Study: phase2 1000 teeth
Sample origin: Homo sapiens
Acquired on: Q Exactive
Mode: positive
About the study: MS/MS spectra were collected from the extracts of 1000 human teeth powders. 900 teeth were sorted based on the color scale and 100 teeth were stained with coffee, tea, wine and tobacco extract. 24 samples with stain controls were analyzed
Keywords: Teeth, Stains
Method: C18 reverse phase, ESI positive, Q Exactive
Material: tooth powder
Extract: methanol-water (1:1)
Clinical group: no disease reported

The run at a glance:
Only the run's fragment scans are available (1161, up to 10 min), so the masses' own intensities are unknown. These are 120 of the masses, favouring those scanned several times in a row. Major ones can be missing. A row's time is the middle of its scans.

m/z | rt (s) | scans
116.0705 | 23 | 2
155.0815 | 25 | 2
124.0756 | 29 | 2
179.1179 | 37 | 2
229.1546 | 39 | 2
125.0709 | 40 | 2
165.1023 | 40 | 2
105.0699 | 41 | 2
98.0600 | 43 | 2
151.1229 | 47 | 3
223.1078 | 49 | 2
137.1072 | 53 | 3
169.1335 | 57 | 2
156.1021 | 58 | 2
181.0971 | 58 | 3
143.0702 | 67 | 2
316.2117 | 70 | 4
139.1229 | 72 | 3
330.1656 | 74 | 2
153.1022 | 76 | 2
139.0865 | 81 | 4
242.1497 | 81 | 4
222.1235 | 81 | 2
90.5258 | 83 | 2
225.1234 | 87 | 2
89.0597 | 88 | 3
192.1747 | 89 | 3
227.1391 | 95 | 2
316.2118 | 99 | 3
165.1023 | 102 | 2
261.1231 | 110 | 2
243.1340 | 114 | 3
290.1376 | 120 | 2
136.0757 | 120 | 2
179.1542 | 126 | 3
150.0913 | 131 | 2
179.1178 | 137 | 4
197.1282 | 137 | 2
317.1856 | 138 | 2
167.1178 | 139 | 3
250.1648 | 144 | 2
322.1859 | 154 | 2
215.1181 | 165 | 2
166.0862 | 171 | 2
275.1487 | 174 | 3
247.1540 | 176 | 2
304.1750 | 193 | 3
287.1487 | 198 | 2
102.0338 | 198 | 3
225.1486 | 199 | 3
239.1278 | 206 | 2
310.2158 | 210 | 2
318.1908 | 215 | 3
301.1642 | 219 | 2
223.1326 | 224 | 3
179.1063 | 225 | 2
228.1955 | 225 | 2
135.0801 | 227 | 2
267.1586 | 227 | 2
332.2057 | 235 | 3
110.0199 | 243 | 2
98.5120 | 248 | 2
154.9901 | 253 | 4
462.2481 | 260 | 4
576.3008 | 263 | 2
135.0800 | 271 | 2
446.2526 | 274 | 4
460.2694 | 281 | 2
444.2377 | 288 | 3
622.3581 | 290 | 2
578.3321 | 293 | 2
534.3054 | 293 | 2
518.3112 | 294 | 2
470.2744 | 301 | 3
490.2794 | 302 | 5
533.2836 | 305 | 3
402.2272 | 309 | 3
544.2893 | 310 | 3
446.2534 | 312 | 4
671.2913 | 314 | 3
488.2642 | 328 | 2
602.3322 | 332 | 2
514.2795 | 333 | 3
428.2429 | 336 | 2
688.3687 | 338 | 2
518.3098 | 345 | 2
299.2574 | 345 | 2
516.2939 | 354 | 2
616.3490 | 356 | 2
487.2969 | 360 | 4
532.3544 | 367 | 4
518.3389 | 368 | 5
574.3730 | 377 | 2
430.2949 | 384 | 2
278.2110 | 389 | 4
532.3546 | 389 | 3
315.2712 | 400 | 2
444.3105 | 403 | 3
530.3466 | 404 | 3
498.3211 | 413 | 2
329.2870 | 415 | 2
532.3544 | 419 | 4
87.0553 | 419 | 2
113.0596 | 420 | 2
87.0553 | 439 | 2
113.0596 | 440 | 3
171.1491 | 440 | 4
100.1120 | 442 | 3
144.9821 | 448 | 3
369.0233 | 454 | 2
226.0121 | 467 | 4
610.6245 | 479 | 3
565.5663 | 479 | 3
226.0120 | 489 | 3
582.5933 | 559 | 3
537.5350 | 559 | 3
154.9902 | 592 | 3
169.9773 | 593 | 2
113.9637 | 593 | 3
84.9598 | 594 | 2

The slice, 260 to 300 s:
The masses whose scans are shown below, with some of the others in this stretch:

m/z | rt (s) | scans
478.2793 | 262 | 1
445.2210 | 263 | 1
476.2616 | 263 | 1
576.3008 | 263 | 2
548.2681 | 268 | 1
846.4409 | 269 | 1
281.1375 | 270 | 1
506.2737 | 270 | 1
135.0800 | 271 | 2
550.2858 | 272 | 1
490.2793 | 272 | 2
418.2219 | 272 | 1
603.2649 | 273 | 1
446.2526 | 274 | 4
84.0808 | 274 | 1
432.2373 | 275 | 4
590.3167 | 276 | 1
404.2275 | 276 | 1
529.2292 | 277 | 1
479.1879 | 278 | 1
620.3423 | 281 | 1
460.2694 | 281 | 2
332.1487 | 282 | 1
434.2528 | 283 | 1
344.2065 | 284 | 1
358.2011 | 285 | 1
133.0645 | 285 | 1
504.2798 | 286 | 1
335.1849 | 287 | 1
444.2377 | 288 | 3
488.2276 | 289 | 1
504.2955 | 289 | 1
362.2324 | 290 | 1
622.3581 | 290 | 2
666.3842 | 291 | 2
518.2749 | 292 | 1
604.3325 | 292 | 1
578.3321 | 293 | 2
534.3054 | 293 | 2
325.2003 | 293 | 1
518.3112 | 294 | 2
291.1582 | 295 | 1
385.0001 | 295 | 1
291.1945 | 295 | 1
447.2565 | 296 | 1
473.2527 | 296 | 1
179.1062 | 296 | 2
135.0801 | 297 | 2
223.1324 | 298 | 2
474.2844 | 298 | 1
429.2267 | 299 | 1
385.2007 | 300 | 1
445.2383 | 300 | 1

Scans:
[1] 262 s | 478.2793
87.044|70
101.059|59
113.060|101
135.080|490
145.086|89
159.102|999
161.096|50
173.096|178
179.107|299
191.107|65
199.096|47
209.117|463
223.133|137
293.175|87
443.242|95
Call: C26H40NO7+; most likely C26H36O7 as [M+NH4]+. No structure assigned. (p = 0.97). Likely class: Benzene and substituted derivatives.
Peak assignments:
- m/z 443.242 C26H35O6+ (H2O + NH3 lost)
- m/z 293.175 C17H25O4+
- m/z 223.133 C13H19O3+
- m/z 209.117 C12H17O3+
- m/z 199.096 C10H15O4+
- m/z 191.107 C12H15O2+
- m/z 179.107 C11H15O2+
- m/z 173.096 C12H13O+
- m/z 161.096 C11H13O+
- m/z 159.102 C8H15O3+
- m/z 145.086 C7H13O3+
- m/z 135.080 C9H11O+
- m/z 113.060 C6H9O2+
- m/z 101.059 C5H9O2+
- m/z 87.044 C4H7O2+

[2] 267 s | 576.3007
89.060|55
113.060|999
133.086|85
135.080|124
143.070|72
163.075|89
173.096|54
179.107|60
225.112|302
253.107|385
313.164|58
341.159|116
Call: C27H46NO12+; most likely C27H42O12 as [M+NH4]+. No structure assigned. (p = 0.89). Likely class: Carboxylic acids and derivatives.
Peak assignments:
- m/z 341.159 C17H25O7+
- m/z 313.164 C16H25O6+
- m/z 253.107 C13H17O5+
- m/z 225.112 C12H17O4+
- m/z 179.107 C11H15O2+
- m/z 173.096 C12H13O+
- m/z 163.075 C10H11O2+
- m/z 143.070 C7H11O3+
- m/z 135.080 C9H11O+
- m/z 133.086 C6H13O3+
- m/z 113.060 C6H9O2+
- m/z 89.060 C4H9O2+

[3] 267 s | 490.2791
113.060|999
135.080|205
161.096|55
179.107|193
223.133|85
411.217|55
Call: C27H40NO7+; most likely C27H36O7 as [M+NH4]+. No structure assigned. (p = 0.91). Likely class: Benzene and substituted derivatives.
Peak assignments:
- m/z 411.217 C25H31O5+
- m/z 223.133 C13H19O3+
- m/z 179.107 C11H15O2+
- m/z 161.096 C11H13O+
- m/z 135.080 C9H11O+
- m/z 113.060 C6H9O2+

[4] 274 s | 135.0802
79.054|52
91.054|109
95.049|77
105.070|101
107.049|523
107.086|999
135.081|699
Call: The ion is C9H11O+. Possibly formed in the source. (p = 1.00).
Peak assignments:
- m/z 135.081 precursor
- m/z 107.086 C8H11+ (CO lost)
- m/z 107.049 C7H7O+ (C2H4 lost)
- m/z 105.070 C8H9+ (CH2O lost)
- m/z 95.049 C6H7O+ (C3H4 lost)
- m/z 91.054 C7H7+ (C2H4O lost)
- m/z 79.054 C6H7+ (C3H4O lost)

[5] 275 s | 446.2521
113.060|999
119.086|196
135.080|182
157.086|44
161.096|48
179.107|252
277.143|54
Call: C25H36NO6+; most likely C25H32O6 as [M+NH4]+. No structure assigned. (p = 0.91). Likely class: Benzene and substituted derivatives.
Peak assignments:
- m/z 277.143 C16H21O4+
- m/z 179.107 C11H15O2+
- m/z 161.096 C11H13O+
- m/z 157.086 C8H13O3+
- m/z 135.080 C9H11O+
- m/z 119.086 C9H11+
- m/z 113.060 C6H9O2+
Candidates for C25H32O6 [M+NH4]+, with the chance of each:
- C=C(C)C(=O)OCCOCCOc1ccc(C(C)(C)c2ccc(OCCO)cc2)cc1 0.17
- C=C(C)C(=O)OCCOc1ccc(C(C)(C)c2ccc(OCCOCCO)cc2)cc1 (in silico) 0.15
- something else 0.68

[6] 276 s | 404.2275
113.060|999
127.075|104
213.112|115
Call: C19H34NO8+; most likely C19H30O8 as [M+NH4]+. No structure assigned. (p = 0.98). Likely class: Carboxylic acids and derivatives.
Peak assignments:
- m/z 213.112 C11H17O4+
- m/z 127.075 C7H11O2+
- m/z 113.060 C6H9O2+

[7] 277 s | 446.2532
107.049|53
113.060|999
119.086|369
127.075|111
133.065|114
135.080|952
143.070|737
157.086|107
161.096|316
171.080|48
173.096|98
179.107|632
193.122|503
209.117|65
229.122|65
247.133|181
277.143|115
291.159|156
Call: C25H36NO6+; most likely C25H32O6 as [M+NH4]+. No structure assigned. (p = 0.96). Likely class: Benzene and substituted derivatives.
Peak assignments:
- m/z 291.159 C17H23O4+
- m/z 277.143 C16H21O4+
- m/z 247.133 C15H19O3+
- m/z 229.122 C15H17O2+
- m/z 209.117 C12H17O3+
- m/z 193.122 C12H17O2+
- m/z 179.107 C11H15O2+
- m/z 173.096 C12H13O+
- m/z 171.080 C12H11O+
- m/z 161.096 C11H13O+
- m/z 157.086 C8H13O3+
- m/z 143.070 C7H11O3+
- m/z 135.080 C9H11O+
- m/z 133.065 C9H9O+
- m/z 127.075 C7H11O2+
- m/z 119.086 C9H11+
- m/z 113.060 C6H9O2+
- m/z 107.049 C7H7O+
Candidates for C25H32O6 [M+NH4]+, with the chance of each:
- C=C(C)C(=O)OCCOCCOc1ccc(C(C)(C)c2ccc(OCCO)cc2)cc1 0.43
- something else 0.57

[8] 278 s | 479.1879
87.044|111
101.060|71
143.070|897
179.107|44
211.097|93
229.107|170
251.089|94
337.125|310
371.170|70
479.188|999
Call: C22H32NaO10+; most likely C22H32O10 as [M+Na]+. No structure assigned. (p = 0.99).
Peak assignments:
- m/z 479.188 precursor
- m/z 371.170 C18H27O8+
- m/z 337.125 C15H22NaO7+
- m/z 251.089 C11H16NaO5+
- m/z 229.107 C11H17O5+
- m/z 211.097 C11H15O4+
- m/z 179.107 C11H15O2+
- m/z 143.070 C7H11O3+
- m/z 101.060 C5H9O2+
- m/z 87.044 C4H7O2+
Candidates for C22H32O10 [M+Na]+, with the chance of each:
- C=C(C)C(=O)OCC(O)COC(=O)C1CCCCC1C(=O)OCC(O)COC(=O)C(=C)C 0.08
- C=C(C)C(=O)OCC(O)COC(=O)C1CCC(C(=O)OCC(O)COC(=O)C(=C)C)CC1 0.04
- C=C(C)C(=O)OCC(O)COC(=O)C(=C)CC(C)(C)C(=O)OCC(O)COC(=O)C(=C)C 0.03
- something else 0.85

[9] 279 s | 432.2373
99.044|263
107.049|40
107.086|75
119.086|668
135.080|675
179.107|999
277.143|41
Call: C24H34NO6+; most likely C24H30O6 as [M+NH4]+. No structure assigned. (p = 0.95).
Peak assignments:
- m/z 277.143 C16H21O4+
- m/z 179.107 C11H15O2+
- m/z 135.080 C9H11O+
- m/z 119.086 C9H11+
- m/z 107.086 C8H11+
- m/z 107.049 C7H7O+
- m/z 99.044 C5H7O2+

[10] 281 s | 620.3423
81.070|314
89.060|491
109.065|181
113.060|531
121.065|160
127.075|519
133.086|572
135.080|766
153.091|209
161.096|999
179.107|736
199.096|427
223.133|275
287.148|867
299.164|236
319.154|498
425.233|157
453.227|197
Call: C33H50NO10+; most likely C33H46O10 as [M+NH4]+. No structure assigned. (p = 0.93). Likely class: Benzene and substituted derivatives.
Peak assignments:
- m/z 425.233 C26H33O5+
- m/z 319.154 C18H23O5+
- m/z 299.164 C19H23O3+
- m/z 287.148 C14H23O6+
- m/z 223.133 C13H19O3+
- m/z 199.096 C10H15O4+
- m/z 179.107 C11H15O2+
- m/z 161.096 C11H13O+
- m/z 153.091 C9H13O2+
- m/z 135.080 C9H11O+
- m/z 133.086 C6H13O3+
- m/z 127.075 C7H11O2+
- m/z 121.065 C8H9O+
- m/z 113.060 C6H9O2+
- m/z 109.065 C7H9O+
- m/z 89.060 C4H9O2+
- m/z 81.070 C6H9+

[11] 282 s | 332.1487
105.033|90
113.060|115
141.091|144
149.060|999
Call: The ion is C18H22NO5+. (p = 0.99).
Peak assignments:
- m/z 149.060 C9H9O2+
- m/z 141.091 C8H13O2+
- m/z 113.060 C6H9O2+
- m/z 105.033 C7H5O+

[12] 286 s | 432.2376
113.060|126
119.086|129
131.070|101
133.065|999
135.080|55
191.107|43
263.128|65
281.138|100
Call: The ion is C24H34NO6+. (p = 0.99). Likely class: Benzene and substituted derivatives.
Peak assignments:
- m/z 281.138 C15H21O5+
- m/z 263.128 C15H19O4+
- m/z 191.107 C12H15O2+
- m/z 135.080 C9H11O+
- m/z 133.065 C9H9O+
- m/z 131.070 C6H11O3+
- m/z 119.086 C9H11+
- m/z 113.060 C6H9O2+

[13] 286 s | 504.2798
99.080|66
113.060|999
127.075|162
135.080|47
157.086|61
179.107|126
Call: C24H42NO10+; most likely C24H38O10 as [M+NH4]+. No structure assigned. (p = 0.92).
Peak assignments:
- m/z 179.107 C11H15O2+
- m/z 157.086 C8H13O3+
- m/z 135.080 C9H11O+
- m/z 127.075 C7H11O2+
- m/z 113.060 C6H9O2+
- m/z 99.080 C6H11O+

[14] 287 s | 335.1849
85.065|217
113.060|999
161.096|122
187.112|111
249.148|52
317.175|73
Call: The ion is C19H27O5+. (p = 0.98).
Peak assignments:
- m/z 317.175 C19H25O4+ (H2O lost)
- m/z 249.148 C15H21O3+ (C4H6O2 lost)
- m/z 187.112 C13H15O+
- m/z 161.096 C11H13O+
- m/z 113.060 C6H9O2+
- m/z 85.065 C5H9O+

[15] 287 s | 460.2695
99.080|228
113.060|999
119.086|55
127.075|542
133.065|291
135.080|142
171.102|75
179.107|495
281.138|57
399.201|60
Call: C26H38NO6+; most likely C26H34O6 as [M+NH4]+. No structure assigned. (p = 0.95). Likely class: Benzene and substituted derivatives.
Peak assignments:
- m/z 281.138 C15H21O5+
- m/z 179.107 C11H15O2+
- m/z 171.102 C9H15O3+
- m/z 135.080 C9H11O+
- m/z 133.065 C9H9O+
- m/z 127.075 C7H11O2+
- m/z 119.086 C9H11+
- m/z 113.060 C6H9O2+
- m/z 99.080 C6H11O+
Candidates for C26H34O6 [M+NH4]+, with the chance of each:
- CC(=O)CCCCC(=O)OCCOc1ccc(C(C)(C)c2ccc(OCCO)cc2)cc1 (in silico) 0.15
- something else 0.85

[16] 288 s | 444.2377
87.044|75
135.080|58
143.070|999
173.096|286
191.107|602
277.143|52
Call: The ion is C25H34NO6+. (p = 1.00). Likely class: Benzene and substituted derivatives.
Peak assignments:
- m/z 277.143 C16H21O4+
- m/z 191.107 C12H15O2+
- m/z 173.096 C12H13O+
- m/z 143.070 C7H11O3+
- m/z 135.080 C9H11O+
- m/z 87.044 C4H7O2+

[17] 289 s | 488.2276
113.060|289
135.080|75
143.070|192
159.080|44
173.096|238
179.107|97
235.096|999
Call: C26H34NO8+; most likely C26H30O8 as [M+NH4]+. No structure assigned. (p = 0.99). Likely class: Benzene and substituted derivatives.
Peak assignments:
- m/z 235.096 C13H15O4+
- m/z 179.107 C11H15O2+
- m/z 173.096 C12H13O+
- m/z 159.080 C11H11O+
- m/z 143.070 C7H11O3+
- m/z 135.080 C9H11O+
- m/z 113.060 C6H9O2+
Candidates for C26H30O8 [M+NH4]+, with the chance of each:
- C=C(C)C(=O)OCC(O)COc1ccc(C(C)(C)c2ccc(OCC3COC(=O)O3)cc2)cc1 (in silico) 0.22
- something else 0.78

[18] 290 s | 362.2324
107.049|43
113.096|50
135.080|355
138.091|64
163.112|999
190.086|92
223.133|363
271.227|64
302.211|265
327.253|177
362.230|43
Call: The ion is C21H32NO4+. (p = 0.99).
Peak assignments:
- m/z 362.230 precursor
- m/z 302.211 C19H28NO2+ (C2H4O2 lost)
- m/z 223.133 C13H19O3+
- m/z 190.086 C11H12NO2+
- m/z 163.112 C11H15O+
- m/z 138.091 C8H12NO+
- m/z 135.080 C9H11O+
- m/z 113.096 C7H13O+
- m/z 107.049 C7H7O+

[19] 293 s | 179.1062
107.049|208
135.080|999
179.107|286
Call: The ion is C11H15O2+. Possibly formed in the source. (p = 0.99).
Peak assignments:
- m/z 179.107 precursor
- m/z 135.080 C9H11O+ (C2H4O lost)
- m/z 107.049 C7H7O+ (C4H8O lost)

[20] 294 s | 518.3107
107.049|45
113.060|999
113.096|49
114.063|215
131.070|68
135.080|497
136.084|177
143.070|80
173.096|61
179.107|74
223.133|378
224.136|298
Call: By mass alone: 143.070 C7H11O3+, 135.080 C9H11O+, 131.070 C6H11O3+, 113.060 C6H9O2+.

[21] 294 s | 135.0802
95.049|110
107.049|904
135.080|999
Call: The ion is C9H11O+. (p = 1.00). Likely class: Phenol ethers.
Peak assignments:
- m/z 135.080 precursor
- m/z 107.049 C7H7O+ (C2H4 lost)
- m/z 95.049 C6H7O+ (C3H4 lost)

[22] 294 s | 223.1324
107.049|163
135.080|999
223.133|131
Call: The ion is C13H19O3+. (p = 1.00).
Peak assignments:
- m/z 223.133 precursor
- m/z 135.080 C9H11O+ (C4H8O2 lost)
- m/z 107.049 C7H7O+

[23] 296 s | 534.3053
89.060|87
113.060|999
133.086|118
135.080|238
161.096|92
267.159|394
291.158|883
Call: C29H44NO8+; most likely C29H40O8 as [M+NH4]+. No structure assigned. (p = 0.96). Likely class: Benzene and substituted derivatives.
Peak assignments:
- m/z 291.158 C17H23O4+
- m/z 267.159 C15H23O4+
- m/z 161.096 C11H13O+
- m/z 135.080 C9H11O+
- m/z 113.060 C6H9O2+
Candidates for C29H40O8 [M+NH4]+, with the chance of each:
- C=C(C)C(=O)OCCOCCOc1ccc(C(C)(C)c2ccc(OCCOCCOCCO)cc2)cc1 (in silico) 0.21
- something else 0.79

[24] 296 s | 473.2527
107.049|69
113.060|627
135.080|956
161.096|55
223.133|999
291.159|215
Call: The ion is C27H37O7+. (p = 0.98). Likely class: Benzene and substituted derivatives.
Peak assignments:
- m/z 291.159 C17H23O4+
- m/z 223.133 C13H19O3+
- m/z 161.096 C11H13O+
- m/z 135.080 C9H11O+
- m/z 113.060 C6H9O2+
- m/z 107.049 C7H7O+

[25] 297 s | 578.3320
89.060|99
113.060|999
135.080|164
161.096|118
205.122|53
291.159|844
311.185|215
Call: C31H48NO9+; most likely C31H44O9 as [M+NH4]+. No structure assigned. (p = 0.94). Likely class: Benzene and substituted derivatives.
Peak assignments:
- m/z 311.185 C17H27O5+
- m/z 291.159 C17H23O4+
- m/z 205.122 C13H17O2+
- m/z 161.096 C11H13O+
- m/z 135.080 C9H11O+
- m/z 113.060 C6H9O2+
Candidates for C31H44O9 [M+NH4]+, with the chance of each:
- C=C(C)C(=O)OCCOCCOc1ccc(C(C)(C)c2ccc(OCCOCCOCCOCCO)cc2)cc1 (in silico) 0.19
- something else 0.81

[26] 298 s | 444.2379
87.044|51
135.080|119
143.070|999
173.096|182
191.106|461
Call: The ion is C25H34NO6+. (p = 1.00). Likely class: Benzene and substituted derivatives.
Peak assignments:
- m/z 191.106 C12H15O2+
- m/z 173.096 C12H13O+
- m/z 143.070 C7H11O3+
- m/z 135.080 C9H11O+
- m/z 87.044 C4H7O2+

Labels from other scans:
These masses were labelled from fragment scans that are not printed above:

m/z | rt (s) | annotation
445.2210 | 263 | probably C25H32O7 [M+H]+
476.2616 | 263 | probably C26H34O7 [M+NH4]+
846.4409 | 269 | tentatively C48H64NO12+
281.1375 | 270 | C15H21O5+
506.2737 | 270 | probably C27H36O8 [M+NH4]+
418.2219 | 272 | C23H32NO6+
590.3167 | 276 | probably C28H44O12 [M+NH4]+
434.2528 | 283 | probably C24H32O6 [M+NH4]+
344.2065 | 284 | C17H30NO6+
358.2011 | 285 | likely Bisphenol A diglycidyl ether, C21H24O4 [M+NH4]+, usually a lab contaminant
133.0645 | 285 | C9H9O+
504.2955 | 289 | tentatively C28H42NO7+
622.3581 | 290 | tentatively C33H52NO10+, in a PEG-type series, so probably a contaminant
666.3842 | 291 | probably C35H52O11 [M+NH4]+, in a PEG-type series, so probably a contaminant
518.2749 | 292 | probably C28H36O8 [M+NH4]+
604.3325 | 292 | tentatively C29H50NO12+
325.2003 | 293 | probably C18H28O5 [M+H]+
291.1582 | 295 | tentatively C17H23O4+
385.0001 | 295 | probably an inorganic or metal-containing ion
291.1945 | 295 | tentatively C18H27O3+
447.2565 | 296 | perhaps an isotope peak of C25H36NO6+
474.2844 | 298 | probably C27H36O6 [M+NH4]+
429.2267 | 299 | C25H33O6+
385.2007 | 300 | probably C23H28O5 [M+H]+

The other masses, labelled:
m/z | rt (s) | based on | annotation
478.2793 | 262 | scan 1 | probably C26H36O7 [M+NH4]+
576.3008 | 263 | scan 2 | probably C27H42O12 [M+NH4]+
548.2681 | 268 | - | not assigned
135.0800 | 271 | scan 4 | C9H11O+
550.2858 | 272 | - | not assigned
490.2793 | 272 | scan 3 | probably C27H36O7 [M+NH4]+, in a PEG-type series, so probably a contaminant
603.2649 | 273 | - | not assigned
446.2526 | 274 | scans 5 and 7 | probably C25H32O6 [M+NH4]+, in a PEG-type series, so probably a contaminant
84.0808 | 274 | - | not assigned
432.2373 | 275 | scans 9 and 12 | probably C24H30O6 [M+NH4]+
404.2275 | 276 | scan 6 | probably C19H30O8 [M+NH4]+
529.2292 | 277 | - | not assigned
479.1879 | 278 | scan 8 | probably C22H32O10 [M+Na]+
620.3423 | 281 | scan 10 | probably C33H46O10 [M+NH4]+
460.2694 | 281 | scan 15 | probably C26H34O6 [M+NH4]+
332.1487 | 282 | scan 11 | C18H22NO5+
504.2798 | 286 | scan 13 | probably C24H38O10 [M+NH4]+
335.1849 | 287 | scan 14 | C19H27O5+
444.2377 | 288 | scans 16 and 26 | C25H34NO6+
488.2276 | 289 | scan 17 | probably C26H30O8 [M+NH4]+
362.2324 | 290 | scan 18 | C21H32NO4+
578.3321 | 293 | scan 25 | probably C31H44O9 [M+NH4]+, in a PEG-type series, so probably a contaminant
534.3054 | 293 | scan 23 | probably C29H40O8 [M+NH4]+, in a PEG-type series, so probably a contaminant
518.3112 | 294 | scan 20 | not assigned
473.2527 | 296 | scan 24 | C27H37O7+
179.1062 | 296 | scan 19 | C11H15O2+
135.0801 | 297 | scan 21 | C9H11O+
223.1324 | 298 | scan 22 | C13H19O3+
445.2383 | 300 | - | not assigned